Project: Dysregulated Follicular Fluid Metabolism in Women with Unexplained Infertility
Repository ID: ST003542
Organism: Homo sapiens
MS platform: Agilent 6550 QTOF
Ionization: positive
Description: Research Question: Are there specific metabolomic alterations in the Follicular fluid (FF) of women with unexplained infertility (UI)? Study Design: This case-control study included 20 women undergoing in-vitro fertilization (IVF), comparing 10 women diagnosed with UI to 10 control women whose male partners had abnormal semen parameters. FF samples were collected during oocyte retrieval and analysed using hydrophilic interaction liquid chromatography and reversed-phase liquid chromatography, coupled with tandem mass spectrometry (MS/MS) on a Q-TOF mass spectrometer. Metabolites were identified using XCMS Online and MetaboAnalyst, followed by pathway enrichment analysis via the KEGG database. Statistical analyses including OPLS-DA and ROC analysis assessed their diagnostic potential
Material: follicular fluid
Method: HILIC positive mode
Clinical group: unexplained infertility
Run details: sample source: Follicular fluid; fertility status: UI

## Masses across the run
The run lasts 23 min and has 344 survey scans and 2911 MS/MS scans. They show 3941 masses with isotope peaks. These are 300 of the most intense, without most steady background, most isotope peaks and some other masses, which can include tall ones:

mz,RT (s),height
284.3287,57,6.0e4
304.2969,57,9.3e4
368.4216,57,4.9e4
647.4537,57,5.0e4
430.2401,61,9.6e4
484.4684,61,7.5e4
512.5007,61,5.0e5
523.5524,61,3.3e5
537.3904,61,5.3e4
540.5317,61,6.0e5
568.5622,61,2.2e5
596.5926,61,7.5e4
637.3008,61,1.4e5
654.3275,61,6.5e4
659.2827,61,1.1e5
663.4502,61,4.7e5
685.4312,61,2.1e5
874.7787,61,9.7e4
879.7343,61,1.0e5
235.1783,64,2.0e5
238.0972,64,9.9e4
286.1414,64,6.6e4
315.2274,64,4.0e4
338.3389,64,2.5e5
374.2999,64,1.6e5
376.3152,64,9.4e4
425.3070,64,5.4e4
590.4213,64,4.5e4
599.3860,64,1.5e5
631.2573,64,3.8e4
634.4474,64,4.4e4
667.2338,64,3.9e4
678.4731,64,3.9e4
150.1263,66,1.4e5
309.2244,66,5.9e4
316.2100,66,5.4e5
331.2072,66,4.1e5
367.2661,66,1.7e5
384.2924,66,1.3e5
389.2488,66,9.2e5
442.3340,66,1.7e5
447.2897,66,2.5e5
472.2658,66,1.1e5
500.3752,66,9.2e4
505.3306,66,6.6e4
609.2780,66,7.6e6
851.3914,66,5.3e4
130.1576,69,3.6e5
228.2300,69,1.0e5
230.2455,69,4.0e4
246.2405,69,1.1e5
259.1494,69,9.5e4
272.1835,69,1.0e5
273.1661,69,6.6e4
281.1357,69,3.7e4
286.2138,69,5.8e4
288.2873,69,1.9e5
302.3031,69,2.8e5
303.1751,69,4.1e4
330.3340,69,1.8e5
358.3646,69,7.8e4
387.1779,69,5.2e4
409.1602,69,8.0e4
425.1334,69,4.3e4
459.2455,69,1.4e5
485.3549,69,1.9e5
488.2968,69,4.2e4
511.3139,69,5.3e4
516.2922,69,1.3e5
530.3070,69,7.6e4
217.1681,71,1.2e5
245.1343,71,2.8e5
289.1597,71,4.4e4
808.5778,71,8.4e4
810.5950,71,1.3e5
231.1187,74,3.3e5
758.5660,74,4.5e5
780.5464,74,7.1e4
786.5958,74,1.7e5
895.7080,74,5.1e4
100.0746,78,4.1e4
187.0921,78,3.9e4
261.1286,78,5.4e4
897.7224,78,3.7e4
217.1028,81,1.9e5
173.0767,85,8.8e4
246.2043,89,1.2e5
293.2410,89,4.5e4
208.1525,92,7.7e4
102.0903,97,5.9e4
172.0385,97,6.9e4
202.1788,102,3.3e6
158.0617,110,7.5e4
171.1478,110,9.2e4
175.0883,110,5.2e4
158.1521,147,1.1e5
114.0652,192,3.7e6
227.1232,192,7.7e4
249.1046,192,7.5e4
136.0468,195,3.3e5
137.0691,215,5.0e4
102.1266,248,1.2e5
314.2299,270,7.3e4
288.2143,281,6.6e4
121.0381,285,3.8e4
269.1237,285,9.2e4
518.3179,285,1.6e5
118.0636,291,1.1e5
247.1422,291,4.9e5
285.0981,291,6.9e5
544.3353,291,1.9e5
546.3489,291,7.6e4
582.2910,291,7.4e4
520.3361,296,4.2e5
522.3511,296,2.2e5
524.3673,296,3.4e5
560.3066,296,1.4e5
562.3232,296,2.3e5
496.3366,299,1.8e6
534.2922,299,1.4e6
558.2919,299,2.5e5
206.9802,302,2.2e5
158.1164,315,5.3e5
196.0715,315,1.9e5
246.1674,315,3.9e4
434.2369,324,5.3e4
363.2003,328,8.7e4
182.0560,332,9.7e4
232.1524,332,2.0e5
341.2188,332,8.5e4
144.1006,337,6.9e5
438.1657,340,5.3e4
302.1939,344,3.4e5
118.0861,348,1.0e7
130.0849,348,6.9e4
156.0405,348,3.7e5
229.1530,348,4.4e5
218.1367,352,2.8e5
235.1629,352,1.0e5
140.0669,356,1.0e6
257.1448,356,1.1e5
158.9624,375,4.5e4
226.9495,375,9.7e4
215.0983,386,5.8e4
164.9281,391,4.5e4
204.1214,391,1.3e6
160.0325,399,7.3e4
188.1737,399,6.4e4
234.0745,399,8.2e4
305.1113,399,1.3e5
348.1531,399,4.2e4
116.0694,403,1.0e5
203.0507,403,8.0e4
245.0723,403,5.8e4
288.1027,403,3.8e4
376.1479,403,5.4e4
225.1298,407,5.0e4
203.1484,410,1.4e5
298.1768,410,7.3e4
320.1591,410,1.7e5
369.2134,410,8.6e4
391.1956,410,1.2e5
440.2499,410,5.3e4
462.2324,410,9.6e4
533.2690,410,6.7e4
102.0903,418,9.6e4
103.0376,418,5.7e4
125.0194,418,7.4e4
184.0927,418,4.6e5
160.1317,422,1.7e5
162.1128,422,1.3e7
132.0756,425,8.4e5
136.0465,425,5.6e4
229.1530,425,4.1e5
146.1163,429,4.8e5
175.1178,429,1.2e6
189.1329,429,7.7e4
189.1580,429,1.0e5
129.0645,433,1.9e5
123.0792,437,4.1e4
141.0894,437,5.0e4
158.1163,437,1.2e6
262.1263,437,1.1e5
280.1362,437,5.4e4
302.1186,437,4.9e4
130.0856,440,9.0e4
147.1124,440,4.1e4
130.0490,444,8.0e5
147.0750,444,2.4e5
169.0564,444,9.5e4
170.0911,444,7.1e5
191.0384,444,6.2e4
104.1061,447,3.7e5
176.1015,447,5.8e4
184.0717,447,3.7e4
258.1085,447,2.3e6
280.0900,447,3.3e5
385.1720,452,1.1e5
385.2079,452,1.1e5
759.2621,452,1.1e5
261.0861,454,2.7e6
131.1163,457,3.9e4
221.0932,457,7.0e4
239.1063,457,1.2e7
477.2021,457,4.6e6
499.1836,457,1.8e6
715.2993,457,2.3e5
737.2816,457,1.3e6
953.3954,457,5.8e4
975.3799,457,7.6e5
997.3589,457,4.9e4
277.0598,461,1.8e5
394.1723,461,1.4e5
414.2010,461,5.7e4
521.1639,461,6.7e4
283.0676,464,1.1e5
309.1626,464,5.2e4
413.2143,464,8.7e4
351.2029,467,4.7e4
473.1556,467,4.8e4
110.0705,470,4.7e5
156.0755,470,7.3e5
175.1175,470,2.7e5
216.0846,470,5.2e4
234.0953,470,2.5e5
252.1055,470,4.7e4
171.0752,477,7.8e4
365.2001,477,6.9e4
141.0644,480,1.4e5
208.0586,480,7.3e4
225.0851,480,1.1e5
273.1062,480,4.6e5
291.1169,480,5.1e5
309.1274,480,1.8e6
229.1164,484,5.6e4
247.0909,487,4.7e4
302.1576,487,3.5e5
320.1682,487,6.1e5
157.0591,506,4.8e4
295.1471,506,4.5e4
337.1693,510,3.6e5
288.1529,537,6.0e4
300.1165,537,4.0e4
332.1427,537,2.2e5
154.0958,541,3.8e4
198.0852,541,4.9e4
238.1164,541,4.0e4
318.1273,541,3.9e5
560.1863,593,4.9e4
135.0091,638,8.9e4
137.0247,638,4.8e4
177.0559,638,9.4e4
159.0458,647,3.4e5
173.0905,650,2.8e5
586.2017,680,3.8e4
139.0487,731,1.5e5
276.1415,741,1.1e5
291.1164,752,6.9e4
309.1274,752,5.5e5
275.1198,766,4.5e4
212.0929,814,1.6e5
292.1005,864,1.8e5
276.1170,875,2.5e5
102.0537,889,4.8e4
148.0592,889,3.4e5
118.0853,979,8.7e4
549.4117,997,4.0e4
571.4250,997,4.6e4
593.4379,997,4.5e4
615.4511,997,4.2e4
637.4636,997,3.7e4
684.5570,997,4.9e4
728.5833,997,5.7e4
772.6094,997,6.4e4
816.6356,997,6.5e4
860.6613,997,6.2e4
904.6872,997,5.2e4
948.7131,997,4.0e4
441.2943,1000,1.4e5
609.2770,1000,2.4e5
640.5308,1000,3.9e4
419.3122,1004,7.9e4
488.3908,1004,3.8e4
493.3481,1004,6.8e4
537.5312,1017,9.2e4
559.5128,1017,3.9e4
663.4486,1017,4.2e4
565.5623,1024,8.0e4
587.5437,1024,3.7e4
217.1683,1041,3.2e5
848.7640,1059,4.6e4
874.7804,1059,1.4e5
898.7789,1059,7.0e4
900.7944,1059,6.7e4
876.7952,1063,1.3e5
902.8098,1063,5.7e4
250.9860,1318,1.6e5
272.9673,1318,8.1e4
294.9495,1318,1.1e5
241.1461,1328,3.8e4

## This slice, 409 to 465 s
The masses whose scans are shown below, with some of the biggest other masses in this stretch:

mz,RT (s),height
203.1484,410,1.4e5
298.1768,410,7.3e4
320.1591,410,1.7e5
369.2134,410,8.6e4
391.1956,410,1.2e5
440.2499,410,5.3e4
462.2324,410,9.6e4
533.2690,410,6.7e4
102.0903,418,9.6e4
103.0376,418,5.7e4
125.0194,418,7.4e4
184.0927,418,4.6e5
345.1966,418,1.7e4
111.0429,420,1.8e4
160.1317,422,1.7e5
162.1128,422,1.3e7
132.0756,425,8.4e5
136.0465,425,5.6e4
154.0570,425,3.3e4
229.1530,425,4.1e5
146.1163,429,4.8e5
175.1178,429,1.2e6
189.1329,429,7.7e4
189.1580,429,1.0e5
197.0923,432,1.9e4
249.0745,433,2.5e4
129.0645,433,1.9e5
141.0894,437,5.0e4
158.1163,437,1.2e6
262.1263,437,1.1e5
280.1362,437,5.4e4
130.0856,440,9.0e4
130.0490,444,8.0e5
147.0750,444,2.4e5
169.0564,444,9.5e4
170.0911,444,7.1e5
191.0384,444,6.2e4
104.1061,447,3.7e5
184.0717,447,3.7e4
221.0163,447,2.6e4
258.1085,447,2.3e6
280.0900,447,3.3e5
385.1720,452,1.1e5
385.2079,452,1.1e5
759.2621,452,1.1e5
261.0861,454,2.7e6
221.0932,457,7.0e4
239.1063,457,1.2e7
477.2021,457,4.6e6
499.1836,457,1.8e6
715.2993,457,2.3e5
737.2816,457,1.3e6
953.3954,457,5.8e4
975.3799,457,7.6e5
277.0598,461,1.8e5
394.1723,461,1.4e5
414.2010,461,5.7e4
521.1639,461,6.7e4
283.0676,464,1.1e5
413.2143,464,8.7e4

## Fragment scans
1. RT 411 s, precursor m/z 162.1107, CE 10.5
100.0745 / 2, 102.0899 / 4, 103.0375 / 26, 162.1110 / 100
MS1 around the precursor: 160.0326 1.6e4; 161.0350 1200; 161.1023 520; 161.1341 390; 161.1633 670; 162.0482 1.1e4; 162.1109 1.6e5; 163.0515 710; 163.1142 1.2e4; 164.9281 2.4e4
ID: The ion is C7H16NO3+. Class: Organonitrogen compounds.
Annotated peaks:
  100.0745 = C5H10NO+
  102.0899 = C5H12NO+
  103.0375 = C4H7O3+
  162.1110 = precursor

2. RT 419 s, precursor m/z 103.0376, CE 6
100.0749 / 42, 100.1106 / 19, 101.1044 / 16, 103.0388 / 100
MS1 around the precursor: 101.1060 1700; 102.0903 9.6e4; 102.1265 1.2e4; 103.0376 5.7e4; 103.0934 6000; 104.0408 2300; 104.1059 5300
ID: Appears at about the same time as scan 1, whose fragments include this mass, so it may be a piece formed before the scan. From this scan alone: The ion is C4H7O3+. Possibly formed in the source.

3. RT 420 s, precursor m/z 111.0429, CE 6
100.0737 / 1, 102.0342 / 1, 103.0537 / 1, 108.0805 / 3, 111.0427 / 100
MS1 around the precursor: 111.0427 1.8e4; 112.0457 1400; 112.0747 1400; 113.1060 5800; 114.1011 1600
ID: Best ion formula, uncertain: C6H7O2+.

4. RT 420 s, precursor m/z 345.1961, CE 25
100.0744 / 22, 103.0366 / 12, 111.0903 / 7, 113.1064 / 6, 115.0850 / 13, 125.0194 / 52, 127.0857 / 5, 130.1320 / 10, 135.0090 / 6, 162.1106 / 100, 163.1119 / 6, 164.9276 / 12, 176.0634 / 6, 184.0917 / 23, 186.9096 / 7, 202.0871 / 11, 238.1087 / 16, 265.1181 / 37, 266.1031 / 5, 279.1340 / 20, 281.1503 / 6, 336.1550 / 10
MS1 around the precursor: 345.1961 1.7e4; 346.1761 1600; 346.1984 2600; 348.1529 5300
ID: Fragments with one fitting formula: 130.1320 C6H16N3+, 127.0857 C6H11N2O+, 115.0850 C5H11N2O+, 113.1064 C6H13N2+, 111.0903 C6H11N2+.

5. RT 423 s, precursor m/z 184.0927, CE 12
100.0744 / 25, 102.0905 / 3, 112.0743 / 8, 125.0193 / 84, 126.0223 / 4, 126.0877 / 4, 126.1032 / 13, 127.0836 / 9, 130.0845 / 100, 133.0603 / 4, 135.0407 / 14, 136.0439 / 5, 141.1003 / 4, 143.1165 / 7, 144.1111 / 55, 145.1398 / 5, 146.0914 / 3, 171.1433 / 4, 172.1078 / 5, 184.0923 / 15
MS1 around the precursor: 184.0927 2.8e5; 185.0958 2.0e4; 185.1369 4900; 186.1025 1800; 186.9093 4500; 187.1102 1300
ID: Ion C7H15NNaO3+, likely [M+Na]+ of C7H15NO3; structure open. This ion alone may not settle the call.
Annotated peaks:
  100.0744 = C5H10NO+
  112.0743 = C6H10NO+
  125.0193 = C4H6NaO3+
  126.0877 = C5H13NNaO+
  130.0845 = C6H12NO2+
  184.0923 = precursor

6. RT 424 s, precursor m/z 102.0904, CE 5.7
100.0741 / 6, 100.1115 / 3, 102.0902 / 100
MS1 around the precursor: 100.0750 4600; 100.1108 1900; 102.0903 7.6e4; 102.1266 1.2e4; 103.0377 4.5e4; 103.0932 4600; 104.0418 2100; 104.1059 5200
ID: This mass peaks at the same time as that of scan 1, whose fragments include this mass, so it may be a piece formed before the scan. From this scan alone: Best ion formula, uncertain: C5H12NO+.

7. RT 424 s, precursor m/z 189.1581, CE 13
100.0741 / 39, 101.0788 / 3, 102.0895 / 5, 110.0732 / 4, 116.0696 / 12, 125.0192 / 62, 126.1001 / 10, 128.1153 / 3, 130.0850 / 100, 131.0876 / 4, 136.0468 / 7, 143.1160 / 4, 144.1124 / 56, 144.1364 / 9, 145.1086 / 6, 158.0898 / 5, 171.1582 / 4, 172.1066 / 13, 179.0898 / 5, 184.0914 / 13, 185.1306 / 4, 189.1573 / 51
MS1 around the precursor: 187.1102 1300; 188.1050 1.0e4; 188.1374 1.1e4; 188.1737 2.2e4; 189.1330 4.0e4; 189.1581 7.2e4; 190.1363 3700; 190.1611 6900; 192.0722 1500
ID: Best ion formula, uncertain: C9H21N2O2+. A better scan would help confirm this.
Annotated peaks:
  100.0741 = C5H10NO+
  116.0696 = C5H10NO2+
  130.0850 = C6H12NO2+
  143.1160 = C7H15N2O+
  144.1364 = C8H18NO+
  189.1573 = precursor

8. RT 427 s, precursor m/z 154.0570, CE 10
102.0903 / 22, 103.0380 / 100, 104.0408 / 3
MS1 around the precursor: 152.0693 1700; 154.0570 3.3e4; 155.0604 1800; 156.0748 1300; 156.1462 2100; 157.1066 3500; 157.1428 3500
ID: The ion is C4H9N3NaO2+. This ion alone may not settle the call.

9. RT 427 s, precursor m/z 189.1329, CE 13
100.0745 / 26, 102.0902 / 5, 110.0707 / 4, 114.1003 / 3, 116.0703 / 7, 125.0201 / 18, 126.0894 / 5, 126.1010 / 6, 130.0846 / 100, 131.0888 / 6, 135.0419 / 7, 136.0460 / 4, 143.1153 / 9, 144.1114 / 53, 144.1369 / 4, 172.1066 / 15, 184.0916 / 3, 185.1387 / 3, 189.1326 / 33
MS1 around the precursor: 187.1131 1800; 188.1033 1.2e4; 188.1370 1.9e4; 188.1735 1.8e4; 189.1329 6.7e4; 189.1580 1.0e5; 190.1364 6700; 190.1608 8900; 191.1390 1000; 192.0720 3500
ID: Ion C7H17N4O2+, likely [M+H]+ of C7H16N4O2; structure open. The spectrum may be mixed.
Annotated peaks:
  100.0745 = C5H10NO+
  102.0902 = C5H12NO+
  110.0707 = C5H8N3+
  116.0703 = C5H10NO2+
  126.1010 = C6H12N3+
  130.0846 = C6H12NO2+
  144.1114 = C6H14N3O+
  172.1066 = C7H14N3O2+
  189.1326 = precursor

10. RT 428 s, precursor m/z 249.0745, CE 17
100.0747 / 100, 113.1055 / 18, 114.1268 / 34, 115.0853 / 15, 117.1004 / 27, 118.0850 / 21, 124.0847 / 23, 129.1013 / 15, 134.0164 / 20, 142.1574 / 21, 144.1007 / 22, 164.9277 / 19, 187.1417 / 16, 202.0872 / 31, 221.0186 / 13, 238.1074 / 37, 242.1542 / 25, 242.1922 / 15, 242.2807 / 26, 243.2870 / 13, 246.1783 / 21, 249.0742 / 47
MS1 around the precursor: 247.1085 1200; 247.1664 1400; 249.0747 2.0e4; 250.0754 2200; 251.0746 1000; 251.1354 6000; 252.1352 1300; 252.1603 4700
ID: Fragments with one fitting formula: 118.0850 C5H12NO2+, 117.1004 C5H13N2O+, 115.0853 C5H11N2O+, 113.1055 C6H13N2+.

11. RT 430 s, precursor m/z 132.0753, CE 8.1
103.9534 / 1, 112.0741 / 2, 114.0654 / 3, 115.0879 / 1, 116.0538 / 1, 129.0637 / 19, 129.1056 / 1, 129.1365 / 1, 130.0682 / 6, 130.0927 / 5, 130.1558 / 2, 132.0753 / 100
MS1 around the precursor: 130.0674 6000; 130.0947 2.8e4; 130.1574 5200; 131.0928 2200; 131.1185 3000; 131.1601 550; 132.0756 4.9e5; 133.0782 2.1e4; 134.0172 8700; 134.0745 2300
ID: The ion is C4H10N3O2+. A better scan would help confirm this.

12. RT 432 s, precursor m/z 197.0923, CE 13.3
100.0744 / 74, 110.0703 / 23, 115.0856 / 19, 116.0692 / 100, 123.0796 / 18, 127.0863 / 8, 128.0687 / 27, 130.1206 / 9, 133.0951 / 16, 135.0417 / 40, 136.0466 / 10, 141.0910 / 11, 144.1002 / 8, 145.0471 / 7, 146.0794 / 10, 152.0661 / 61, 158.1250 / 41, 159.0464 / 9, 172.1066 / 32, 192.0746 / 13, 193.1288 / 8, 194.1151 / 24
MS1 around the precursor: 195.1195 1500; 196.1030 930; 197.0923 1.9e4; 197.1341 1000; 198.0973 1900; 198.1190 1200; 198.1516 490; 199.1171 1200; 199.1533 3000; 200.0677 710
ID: Fragments with one fitting formula: 133.0951 C5H13N2O2+, 127.0863 C6H11N2O+, 123.0796 C8H11O+, 116.0692 C5H10NO2+, 115.0856 C5H11N2O+.

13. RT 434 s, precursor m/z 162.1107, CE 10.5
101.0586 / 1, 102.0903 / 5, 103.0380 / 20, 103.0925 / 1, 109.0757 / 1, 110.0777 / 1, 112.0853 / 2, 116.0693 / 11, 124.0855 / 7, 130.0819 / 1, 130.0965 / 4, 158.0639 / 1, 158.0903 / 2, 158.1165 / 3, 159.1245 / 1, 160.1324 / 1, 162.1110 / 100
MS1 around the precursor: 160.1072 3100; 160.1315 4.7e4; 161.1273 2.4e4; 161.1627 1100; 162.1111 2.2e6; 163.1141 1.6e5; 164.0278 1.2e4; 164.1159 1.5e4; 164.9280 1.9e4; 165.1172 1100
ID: Best ion formula, uncertain: C7H16NO3+.
Annotated peaks:
  102.0903 = C5H12NO+
  103.0380 = C4H7O3+
  116.0693 = C5H10NO2+
  162.1110 = precursor

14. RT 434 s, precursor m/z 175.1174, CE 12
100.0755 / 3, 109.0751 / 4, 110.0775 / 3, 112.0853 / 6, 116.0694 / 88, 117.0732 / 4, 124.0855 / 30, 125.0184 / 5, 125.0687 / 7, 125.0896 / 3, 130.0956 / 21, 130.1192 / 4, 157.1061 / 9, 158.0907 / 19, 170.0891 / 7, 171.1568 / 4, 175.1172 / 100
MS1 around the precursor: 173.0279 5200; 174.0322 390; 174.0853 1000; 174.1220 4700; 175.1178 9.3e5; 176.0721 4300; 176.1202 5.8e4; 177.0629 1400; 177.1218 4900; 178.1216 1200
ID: Likely Arginine, NC(N)=NCCCC(N)C(=O)O (C6H14N4O2, [M+H]+). Class: Carboxylic acids and derivatives.
Annotated peaks:
  112.0853 = C5H10N3+
  116.0694 = C5H10NO2+
  130.0956 = C5H12N3O+
  157.1061 = C6H13N4O+
  158.0907 = C6H12N3O2+
  175.1172 = precursor
Structure candidates for C6H14N4O2 [M+H]+, most likely first:
  Arginine, NC(N)=NCCCC(N)C(=O)O: 0.82
  something else: 0.18

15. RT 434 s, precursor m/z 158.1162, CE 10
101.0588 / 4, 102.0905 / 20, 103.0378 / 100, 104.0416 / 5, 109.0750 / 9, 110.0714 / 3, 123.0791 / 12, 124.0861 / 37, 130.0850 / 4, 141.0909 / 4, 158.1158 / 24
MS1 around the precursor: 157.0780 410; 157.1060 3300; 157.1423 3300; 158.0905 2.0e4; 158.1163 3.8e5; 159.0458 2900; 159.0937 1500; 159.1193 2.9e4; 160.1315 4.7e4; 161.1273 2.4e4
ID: Best ion formula, uncertain: C8H16NO2+. Possibly formed in the source. Some main peaks are unassigned, so the spectrum may be mixed.

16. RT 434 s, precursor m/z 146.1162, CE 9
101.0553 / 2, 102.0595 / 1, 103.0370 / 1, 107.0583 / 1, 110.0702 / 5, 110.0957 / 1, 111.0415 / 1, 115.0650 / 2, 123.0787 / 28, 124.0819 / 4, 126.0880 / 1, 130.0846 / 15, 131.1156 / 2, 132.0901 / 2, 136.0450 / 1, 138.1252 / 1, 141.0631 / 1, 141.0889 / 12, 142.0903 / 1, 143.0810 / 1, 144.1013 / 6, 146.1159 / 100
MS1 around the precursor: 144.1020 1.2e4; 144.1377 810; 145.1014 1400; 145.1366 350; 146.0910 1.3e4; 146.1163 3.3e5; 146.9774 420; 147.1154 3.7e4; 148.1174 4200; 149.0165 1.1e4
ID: Best ion formula, uncertain: C7H16NO2+.

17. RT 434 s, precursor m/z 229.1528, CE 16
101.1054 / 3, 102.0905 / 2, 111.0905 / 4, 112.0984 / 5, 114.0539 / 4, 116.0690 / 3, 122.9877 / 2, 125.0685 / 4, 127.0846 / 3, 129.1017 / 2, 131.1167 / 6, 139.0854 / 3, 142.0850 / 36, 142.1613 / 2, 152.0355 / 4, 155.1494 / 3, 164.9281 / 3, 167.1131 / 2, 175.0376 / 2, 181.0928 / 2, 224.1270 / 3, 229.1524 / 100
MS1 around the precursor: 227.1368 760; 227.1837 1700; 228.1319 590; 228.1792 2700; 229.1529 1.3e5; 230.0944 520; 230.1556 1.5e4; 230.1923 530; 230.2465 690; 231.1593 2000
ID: Best ion formula, uncertain: C11H21N2O3+.
Annotated peaks:
  102.0905 = C5H12NO+
  111.0905 = C6H11N2+
  114.0539 = C5H8NO2+
  116.0690 = C5H10NO2+
  127.0846 = C6H11N2O+
  129.1017 = C6H13N2O+
  131.1167 = C6H15N2O+
  139.0854 = C7H11N2O+
  142.0850 = C7H12NO2+
  229.1524 = precursor

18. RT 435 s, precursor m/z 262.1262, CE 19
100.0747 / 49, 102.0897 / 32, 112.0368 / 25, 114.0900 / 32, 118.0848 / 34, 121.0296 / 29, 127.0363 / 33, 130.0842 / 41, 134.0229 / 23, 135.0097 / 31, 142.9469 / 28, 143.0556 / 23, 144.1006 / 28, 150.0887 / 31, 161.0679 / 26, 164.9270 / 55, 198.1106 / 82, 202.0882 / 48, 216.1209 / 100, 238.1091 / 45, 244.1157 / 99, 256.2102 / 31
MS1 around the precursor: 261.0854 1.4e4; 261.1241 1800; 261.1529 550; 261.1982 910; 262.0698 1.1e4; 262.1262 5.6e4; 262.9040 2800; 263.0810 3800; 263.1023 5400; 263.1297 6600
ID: The ion is C11H20NO6+.

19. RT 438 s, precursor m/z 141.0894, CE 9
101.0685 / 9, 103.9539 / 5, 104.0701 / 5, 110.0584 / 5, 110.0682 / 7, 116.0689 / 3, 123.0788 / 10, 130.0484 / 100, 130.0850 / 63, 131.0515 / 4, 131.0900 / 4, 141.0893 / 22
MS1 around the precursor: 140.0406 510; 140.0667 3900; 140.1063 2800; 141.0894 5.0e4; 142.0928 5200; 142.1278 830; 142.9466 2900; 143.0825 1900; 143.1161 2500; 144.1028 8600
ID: Elutes with scan 15, and the two masses fit one molecule, C8H12O2, as [M+NH4]+ there and [M+H]+ here. That would make the ion C8H13O2+.

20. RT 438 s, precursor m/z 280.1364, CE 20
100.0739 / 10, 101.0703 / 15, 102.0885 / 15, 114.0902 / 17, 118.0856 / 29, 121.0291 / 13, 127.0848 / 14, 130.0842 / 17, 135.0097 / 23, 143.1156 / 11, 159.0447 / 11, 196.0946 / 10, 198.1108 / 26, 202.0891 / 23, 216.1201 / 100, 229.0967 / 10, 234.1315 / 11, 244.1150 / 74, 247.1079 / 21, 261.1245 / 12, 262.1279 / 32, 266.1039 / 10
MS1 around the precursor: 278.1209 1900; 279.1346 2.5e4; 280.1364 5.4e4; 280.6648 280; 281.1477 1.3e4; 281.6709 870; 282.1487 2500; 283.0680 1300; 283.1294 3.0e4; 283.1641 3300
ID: The ion is C11H22NO7+.
Annotated peaks:
  100.0739 = C5H10NO+
  114.0902 = C6H12NO+
  118.0856 = C5H12NO2+
  196.0946 = C10H14NO3+
  198.1108 = C10H16NO3+
  216.1201 = C10H18NO4+
  234.1315 = C10H20NO5+
  244.1150 = C11H18NO5+
  262.1279 = C11H20NO6+

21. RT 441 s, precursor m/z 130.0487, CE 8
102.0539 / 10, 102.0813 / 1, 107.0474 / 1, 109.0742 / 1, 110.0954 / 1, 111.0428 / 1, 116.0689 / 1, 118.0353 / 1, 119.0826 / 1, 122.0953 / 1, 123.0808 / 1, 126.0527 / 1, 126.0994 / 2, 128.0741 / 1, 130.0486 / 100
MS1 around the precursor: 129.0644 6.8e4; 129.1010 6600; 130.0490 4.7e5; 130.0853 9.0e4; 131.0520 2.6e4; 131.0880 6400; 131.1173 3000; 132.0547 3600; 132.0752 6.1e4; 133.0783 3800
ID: The ion is C5H8NO3+.
Annotated peaks:
  102.0539 = C4H8NO2+
  130.0486 = precursor

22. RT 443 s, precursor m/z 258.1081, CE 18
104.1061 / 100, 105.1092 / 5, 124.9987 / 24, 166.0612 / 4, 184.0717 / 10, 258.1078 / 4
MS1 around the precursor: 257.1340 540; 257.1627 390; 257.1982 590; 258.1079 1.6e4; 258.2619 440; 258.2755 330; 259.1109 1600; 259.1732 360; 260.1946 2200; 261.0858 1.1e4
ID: The ion is C8H21NO6P+. Class: Glycerophospholipids.
Annotated peaks:
  104.1061 = C5H14NO+
  124.9987 = C2H6O4P+
  184.0717 = C5H15NO4P+
  258.1078 = precursor

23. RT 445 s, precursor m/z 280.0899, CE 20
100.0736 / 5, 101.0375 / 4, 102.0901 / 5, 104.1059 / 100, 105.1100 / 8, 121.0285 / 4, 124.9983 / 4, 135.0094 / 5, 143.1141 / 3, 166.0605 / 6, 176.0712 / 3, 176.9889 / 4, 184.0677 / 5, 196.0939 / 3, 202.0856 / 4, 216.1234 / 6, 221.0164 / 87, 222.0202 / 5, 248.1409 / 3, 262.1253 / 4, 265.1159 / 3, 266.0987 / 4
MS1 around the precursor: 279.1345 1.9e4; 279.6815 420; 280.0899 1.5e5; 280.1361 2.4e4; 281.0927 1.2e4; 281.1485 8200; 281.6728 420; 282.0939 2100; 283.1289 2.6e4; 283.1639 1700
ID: [M+Na]+ of C8H20NO6P; best candidate, uncertain: Glycero-3-phosphocholine, C[N+](C)(C)CCOP(=O)([O-])OCC(O)CO. Class: Glycerophospholipids.
Annotated peaks:
  102.0901 = C5H12NO+
  104.1059 = C5H14NO+
  166.0605 = C5H13NO3P+
  221.0164 = C5H11NaO6P+
Structure candidates for C8H20NO6P [M+Na]+, most likely first:
  Glycero-3-phosphocholine, C[N+](C)(C)CCOP(=O)([O-])OCC(O)CO: 0.58
  beta-glycerylphosphocholine, C[N+](C)(C)CCOP(=O)([O-])OC(CO)CO: 0.08
  something else: 0.34

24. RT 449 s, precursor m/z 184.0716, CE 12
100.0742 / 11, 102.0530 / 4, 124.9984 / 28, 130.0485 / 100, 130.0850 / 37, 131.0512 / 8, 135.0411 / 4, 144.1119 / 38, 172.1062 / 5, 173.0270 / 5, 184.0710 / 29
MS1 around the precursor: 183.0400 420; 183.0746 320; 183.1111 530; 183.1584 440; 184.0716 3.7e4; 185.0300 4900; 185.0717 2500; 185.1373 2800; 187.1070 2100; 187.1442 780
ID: Comes out with scan 22, whose fragments include this mass, so it may be a piece formed before the scan. Going by this scan only: Best ion formula, uncertain: C5H15NO4P+. Possibly formed in the source.

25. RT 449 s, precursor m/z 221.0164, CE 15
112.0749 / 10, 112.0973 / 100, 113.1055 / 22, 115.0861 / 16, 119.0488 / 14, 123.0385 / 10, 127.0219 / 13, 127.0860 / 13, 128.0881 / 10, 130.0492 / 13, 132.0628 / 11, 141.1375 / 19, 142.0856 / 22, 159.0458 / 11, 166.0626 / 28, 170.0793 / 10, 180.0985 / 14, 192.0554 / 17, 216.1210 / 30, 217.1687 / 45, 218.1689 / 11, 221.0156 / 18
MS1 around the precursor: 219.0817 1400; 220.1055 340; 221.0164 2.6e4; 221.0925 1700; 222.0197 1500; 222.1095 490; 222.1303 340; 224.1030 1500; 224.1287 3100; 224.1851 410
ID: Comes out with scan 23, whose fragments include this mass, so it may be a piece broken off in the ion source. Without that clue: Best ion formula, uncertain: C5H11NaO6P+. Possibly formed in the source. Some main peaks are unassigned, so the spectrum may be mixed.

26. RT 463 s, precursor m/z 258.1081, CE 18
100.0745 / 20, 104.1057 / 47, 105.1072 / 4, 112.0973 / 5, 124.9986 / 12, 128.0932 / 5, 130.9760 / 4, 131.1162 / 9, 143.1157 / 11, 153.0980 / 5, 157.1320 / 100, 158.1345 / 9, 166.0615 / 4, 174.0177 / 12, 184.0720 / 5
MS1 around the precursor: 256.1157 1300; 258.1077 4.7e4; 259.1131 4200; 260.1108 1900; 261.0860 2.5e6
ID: This mass peaks at the same time as that of scan 23, and together they fit one molecule, C8H20NO6P, as [M+Na]+ there and [M+H]+ here. So this ion is probably C8H21NO6P+.

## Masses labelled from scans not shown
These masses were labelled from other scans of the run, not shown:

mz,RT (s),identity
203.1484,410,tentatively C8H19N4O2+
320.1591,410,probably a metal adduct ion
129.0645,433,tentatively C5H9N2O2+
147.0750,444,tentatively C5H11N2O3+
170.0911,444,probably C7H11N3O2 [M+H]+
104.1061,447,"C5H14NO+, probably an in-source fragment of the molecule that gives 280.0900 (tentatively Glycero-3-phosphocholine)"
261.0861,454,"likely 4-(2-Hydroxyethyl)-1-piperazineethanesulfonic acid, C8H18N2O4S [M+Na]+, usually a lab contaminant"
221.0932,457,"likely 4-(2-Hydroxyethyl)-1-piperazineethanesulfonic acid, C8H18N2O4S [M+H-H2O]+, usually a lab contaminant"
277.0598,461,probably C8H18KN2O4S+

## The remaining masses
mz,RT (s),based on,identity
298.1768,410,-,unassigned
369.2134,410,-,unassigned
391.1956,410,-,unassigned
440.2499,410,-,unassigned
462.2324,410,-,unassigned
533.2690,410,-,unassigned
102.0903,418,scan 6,tentatively C5H12NO+
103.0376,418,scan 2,probably C4H7O3+
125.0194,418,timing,probably an in-source fragment of the molecule that gives 184.0927 (C7H15NO3)
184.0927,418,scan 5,probably C7H15NO3 [M+Na]+
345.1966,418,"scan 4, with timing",probably [2M+Na]+ of the molecule that gives 184.0927 (C7H15NO3)
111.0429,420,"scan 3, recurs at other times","tentatively C6H7O2+ (perhaps background, or a peak's tail)"
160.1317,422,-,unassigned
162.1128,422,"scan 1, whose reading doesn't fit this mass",unassigned
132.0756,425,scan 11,probably C4H10N3O2+
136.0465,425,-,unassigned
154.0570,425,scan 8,probably C4H9N3NaO2+
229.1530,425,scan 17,tentatively C11H21N2O3+
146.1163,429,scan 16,tentatively C7H16NO2+
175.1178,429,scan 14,"likely Arginine, C6H14N4O2 [M+H]+"
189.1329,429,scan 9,probably C7H16N4O2 [M+H]+ (the spectrum may be mixed)
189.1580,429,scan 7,tentatively C9H21N2O2+
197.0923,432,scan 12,unassigned
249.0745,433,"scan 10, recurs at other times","unassigned (perhaps background, or a peak's tail)"
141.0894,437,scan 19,tentatively C8H13O2+ (the spectrum may be mixed)
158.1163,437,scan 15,tentatively C8H16NO2+ (the spectrum may be mixed)
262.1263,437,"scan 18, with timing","C11H20NO6+, probably an in-source fragment of the molecule that gives 280.1362 (C11H22NO7+)"
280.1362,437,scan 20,C11H22NO7+
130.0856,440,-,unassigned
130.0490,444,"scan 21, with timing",probably [M+H-NH3]+ of the molecule that gives 147.0750 (tentatively C5H10N2O3)
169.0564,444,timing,probably [M+Na]+ of the molecule that gives 147.0750 (tentatively C5H10N2O3)
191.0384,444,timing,probably [M+2Na-H]+ of the molecule that gives 147.0750 (tentatively C5H10N2O3)
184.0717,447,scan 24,tentatively C5H15NO4P+
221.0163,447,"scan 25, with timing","C5H11NaO6P+, probably an in-source fragment of the molecule that gives 280.0900 (tentatively Glycero-3-phosphocholine)"
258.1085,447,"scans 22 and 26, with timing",probably [M+H]+ of the molecule that gives 280.0900 (tentatively Glycero-3-phosphocholine)
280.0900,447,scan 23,"tentatively Glycero-3-phosphocholine, C8H20NO6P [M+Na]+"
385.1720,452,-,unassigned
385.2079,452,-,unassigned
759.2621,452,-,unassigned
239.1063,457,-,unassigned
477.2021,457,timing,"probably [2M+H]+ of the molecule that gives 261.0861 (C8H18N2O4S), usually a lab contaminant"
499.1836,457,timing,"probably [2M+Na]+ of the molecule that gives 261.0861 (C8H18N2O4S), usually a lab contaminant"
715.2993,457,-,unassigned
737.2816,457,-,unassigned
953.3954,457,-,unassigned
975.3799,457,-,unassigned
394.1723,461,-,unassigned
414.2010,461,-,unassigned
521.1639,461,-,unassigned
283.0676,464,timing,probably [M+2Na-H]+ of the molecule that gives 277.0598 (C8H18N2O4S)
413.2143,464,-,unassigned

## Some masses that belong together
- At 418 s, 3 masses probably come from one molecule, C7H15NO3: 184.0927 [M+Na]+, 345.1966 [2M+Na]+ and 125.0194 fragment.
- At 444 s, 4 masses probably come from one molecule, C5H10N2O3: 147.0750 [M+H]+, 169.0564 [M+Na]+, 191.0384 [M+2Na-H]+ and 130.0490 [M+H-NH3]+.
- At 447 s, 4 masses probably come from one molecule, tentatively Glycero-3-phosphocholine (C8H20NO6P): 280.0900 [M+Na]+, 258.1085 [M+H]+, 104.1061 fragment and 221.0163 fragment.
- At 454 s, 3 masses probably come from one molecule, likely 4-(2-Hydroxyethyl)-1-piperazineethanesulfonic acid (C8H18N2O4S), usually a lab contaminant: 261.0861 [M+Na]+, 477.2021 [2M+H]+ and 499.1836 [2M+Na]+.
- At 461 s, 2 masses probably come from one molecule, C8H18N2O4S: 277.0598 [M+K]+ and 283.0676 [M+2Na-H]+.